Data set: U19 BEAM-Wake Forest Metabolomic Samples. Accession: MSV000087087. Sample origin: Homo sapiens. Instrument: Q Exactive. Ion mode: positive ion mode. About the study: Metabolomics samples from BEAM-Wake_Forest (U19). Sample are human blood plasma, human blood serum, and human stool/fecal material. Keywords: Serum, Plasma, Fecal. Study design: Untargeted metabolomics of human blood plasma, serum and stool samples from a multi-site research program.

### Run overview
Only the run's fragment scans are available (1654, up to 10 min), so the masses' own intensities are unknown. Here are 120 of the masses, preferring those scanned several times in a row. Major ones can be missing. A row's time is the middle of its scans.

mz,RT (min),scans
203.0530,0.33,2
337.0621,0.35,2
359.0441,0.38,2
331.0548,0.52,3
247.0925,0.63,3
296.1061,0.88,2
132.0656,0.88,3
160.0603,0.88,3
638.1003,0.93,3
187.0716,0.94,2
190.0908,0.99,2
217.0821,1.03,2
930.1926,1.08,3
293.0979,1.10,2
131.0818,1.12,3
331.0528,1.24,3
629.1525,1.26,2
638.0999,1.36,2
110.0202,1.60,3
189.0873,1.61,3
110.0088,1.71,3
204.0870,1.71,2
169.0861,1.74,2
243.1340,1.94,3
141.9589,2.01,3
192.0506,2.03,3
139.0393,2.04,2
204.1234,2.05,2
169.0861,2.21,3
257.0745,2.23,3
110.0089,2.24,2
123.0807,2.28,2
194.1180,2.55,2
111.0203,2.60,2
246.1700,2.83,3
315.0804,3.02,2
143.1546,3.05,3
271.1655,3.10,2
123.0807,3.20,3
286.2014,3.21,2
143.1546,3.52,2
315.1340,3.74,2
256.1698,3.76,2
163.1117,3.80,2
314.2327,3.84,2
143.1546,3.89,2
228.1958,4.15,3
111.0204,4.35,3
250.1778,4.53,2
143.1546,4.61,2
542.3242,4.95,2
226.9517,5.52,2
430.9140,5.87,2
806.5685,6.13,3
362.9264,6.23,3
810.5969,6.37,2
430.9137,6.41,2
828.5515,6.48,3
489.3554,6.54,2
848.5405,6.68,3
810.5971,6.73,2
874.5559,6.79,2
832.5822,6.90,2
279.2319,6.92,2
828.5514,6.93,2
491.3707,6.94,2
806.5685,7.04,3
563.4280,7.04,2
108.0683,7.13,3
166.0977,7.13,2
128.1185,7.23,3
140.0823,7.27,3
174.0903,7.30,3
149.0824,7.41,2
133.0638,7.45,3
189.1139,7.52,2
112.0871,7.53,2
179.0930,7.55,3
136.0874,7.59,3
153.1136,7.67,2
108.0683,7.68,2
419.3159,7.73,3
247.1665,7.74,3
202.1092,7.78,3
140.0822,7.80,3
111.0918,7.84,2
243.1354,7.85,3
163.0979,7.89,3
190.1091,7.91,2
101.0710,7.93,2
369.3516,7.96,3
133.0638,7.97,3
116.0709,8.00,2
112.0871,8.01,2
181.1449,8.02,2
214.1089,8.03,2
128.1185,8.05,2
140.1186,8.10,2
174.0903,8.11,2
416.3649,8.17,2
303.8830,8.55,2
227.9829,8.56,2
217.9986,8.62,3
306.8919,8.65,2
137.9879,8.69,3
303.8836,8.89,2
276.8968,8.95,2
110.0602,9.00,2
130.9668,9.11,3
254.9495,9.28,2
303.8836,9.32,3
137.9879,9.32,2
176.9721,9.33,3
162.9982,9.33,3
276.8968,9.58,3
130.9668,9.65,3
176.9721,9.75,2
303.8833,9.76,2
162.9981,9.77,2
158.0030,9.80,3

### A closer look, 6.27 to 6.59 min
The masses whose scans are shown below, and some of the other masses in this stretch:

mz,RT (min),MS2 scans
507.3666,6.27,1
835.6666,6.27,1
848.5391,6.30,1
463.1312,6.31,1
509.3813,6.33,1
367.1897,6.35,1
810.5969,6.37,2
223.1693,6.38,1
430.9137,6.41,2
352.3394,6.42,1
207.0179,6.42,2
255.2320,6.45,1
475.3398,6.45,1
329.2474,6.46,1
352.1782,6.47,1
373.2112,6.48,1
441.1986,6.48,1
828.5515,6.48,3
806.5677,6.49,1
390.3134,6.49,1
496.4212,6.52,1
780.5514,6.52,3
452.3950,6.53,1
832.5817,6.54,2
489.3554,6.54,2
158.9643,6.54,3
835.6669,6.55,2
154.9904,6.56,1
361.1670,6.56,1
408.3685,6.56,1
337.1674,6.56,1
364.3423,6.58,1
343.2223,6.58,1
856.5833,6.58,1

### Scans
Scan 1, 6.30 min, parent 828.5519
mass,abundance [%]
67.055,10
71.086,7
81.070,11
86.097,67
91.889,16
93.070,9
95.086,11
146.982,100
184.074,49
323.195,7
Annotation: Probably PC 38:6, C46H80NO8P, as [M+Na]+. (p = 0.76).
Peaks: m/z 67.055 C5H7+; m/z 71.086 C5H11+; m/z 81.070 C6H9+; m/z 86.097 C5H12N+; m/z 93.070 C7H9+; m/z 95.086 C7H11+; m/z 146.982 C2H5NaO4P+

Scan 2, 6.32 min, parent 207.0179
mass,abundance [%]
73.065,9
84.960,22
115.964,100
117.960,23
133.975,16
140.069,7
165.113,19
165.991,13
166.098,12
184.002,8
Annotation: Reads as inorganic or metal-containing ion. A better scan would help confirm this. (p = 0.78)

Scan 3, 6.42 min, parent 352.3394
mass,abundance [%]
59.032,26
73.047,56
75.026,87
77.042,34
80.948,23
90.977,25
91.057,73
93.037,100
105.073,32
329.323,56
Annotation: Not annotated.

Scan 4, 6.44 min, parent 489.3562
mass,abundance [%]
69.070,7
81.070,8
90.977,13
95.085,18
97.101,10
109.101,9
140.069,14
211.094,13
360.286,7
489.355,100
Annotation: Tentative composition C28H50NaO5+. This ion alone may not settle the call.

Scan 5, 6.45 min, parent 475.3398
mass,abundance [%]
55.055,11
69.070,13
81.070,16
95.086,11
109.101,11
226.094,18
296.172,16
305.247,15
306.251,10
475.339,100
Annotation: Tentative composition C27H48NaO5+. This ion alone may not settle the call.

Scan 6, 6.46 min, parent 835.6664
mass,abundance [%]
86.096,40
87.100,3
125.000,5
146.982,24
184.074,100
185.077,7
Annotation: Tentative composition C47H93N2NaO6P+. (p = 0.60).
Peaks: m/z 86.096 C5H12N+; m/z 146.982 C2H5NaO4P+

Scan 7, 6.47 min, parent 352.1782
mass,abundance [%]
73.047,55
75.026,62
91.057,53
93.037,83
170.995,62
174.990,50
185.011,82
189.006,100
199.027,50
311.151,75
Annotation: No confident match or formula.

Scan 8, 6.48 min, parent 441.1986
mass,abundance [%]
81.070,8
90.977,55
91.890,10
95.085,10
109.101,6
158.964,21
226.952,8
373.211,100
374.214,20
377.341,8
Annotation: Tentative composition C18H33O12+. This spectrum alone may not be enough to confirm it. Much of the strong signal is not assigned to this ion.

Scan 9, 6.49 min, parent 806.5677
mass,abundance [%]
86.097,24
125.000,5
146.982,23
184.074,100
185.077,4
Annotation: Elutes with scan 1, and together they fit one molecule, C46H80NO8P, as [M+Na]+ there and [M+H]+ here. [M+H]+ of PC 38:6, C46H80NO8P. (p = 0.95).
Peaks: m/z 86.097 C5H12N+; m/z 125.000 C2H6O4P+; m/z 184.074 C5H15NO4P+

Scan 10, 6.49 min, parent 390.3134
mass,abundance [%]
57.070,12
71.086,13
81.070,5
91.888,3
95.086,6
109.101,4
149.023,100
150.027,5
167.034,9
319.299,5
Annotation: Ranked ion formulas (unconfirmed): C21H45NO3P+, score 0.09. Low-mass fragments fit 95.086 C7H11+, 81.070 C6H9+, 71.086 C5H11+, 57.070 C4H9+.

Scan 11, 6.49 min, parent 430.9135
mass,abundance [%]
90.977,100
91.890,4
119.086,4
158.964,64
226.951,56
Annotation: Reads as salt cluster ion. (p = 0.84)

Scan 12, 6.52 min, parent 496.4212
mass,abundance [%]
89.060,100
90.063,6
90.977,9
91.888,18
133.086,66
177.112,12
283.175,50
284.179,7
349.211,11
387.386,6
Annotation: Likely formula C26H54O7 ([M+NH4]+, ion C26H58NO7+). A better scan would help confirm this. (p = 0.90).
Chance of each structure for C26H54O7 [M+NH4]+: 3,6,9,12,15,18-Hexaoxadotriacontan-1-ol, CCCCCCCCCCCCCCOCCOCCOCCOCCOCCOCCO: 0.38; not listed: 0.62
Peaks: m/z 283.175 C12H27O7+

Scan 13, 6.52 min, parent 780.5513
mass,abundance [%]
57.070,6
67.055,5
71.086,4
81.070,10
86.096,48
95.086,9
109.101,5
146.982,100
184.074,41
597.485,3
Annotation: Tentative composition C44H79NO8P+. Much of the strong signal is not assigned to this ion.

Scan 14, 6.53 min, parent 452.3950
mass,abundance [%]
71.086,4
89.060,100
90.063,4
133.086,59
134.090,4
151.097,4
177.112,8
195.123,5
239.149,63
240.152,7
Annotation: Likely CCCCCCCCCCCCCCOCCOCCOCCOCCOCCO or a close isomer (C24H50O6, [M+NH4]+). (p = 0.74).
Peaks: m/z 151.097 C6H15O4+; m/z 195.123 C8H19O5+; m/z 239.149 C10H23O6+

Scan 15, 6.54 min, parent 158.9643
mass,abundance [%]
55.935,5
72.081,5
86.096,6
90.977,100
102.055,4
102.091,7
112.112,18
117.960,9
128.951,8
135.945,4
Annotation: Reads as salt cluster ion. (p = 0.80)

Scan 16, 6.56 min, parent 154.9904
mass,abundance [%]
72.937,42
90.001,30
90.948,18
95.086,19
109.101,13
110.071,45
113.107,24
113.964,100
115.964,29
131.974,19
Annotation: Likely iron adduct ion: FeC4H7N2O+. (p = 0.97)

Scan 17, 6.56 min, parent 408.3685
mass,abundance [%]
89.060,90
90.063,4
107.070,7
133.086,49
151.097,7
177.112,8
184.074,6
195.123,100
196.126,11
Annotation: [M+NH4]+ of C22H46O5; a weak lead is 2-[2-[2-(2-tetradecoxyethoxy)ethoxy]ethoxy]ethanol, CCCCCCCCCCCCCCOCCOCCOCCOCCO or something close to it. (p = 0.64). Likely class: Organooxygen compounds.
Peaks: m/z 107.070 C4H11O3+; m/z 151.097 C6H15O4+; m/z 195.123 C8H19O5+

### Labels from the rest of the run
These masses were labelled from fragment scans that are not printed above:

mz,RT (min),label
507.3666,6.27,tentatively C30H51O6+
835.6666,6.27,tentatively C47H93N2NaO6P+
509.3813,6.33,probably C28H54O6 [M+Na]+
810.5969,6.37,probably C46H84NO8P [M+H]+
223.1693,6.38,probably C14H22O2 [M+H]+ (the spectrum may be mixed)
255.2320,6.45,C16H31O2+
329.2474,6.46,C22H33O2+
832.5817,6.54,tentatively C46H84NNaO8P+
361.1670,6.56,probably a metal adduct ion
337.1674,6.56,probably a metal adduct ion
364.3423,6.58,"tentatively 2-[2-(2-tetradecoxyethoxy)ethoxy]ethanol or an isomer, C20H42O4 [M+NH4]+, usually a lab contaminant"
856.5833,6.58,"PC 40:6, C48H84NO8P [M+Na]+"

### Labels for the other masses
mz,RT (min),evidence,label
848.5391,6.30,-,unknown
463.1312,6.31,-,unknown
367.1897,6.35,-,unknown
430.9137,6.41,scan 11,probably a salt cluster ion
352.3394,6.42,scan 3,unknown
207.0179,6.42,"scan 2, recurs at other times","probably an inorganic or metal-containing ion (perhaps background, or a peak's tail)"
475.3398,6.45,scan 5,tentatively C27H48NaO5+
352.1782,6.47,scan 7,unknown
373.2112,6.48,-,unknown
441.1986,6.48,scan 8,tentatively C18H33O12+ (the spectrum may be mixed)
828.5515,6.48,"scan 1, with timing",probably [M+Na]+ of the molecule that gives 806.5677 (PC 38:6)
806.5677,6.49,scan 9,"PC 38:6, C46H80NO8P [M+H]+"
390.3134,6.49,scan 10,unknown
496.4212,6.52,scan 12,probably C26H54O7 [M+NH4]+
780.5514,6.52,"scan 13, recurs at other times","tentatively C44H79NO8P+ (the spectrum may be mixed) (perhaps background, or a peak's tail)"
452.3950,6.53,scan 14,"likely CCCCCCCCCCCCCCOCCOCCOCCOCCOCCO or an isomer, C24H50O6 [M+NH4]+, usually a lab contaminant"
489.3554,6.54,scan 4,tentatively C28H50NaO5+
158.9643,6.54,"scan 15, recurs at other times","probably a salt cluster ion (perhaps background, or a peak's tail)"
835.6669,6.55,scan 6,tentatively C47H93N2NaO6P+
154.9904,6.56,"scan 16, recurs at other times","probably an iron adduct ion (perhaps background, or a peak's tail)"
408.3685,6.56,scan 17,"tentatively 2-[2-[2-(2-tetradecoxyethoxy)ethoxy]ethoxy]ethanol or an isomer, C22H46O5 [M+NH4]+, usually a lab contaminant"
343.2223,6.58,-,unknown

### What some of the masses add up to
- At 6.49 min, 2 masses probably come from one molecule, PC 38:6 (C46H80NO8P): 806.5677 [M+H]+ and 828.5515 [M+Na]+.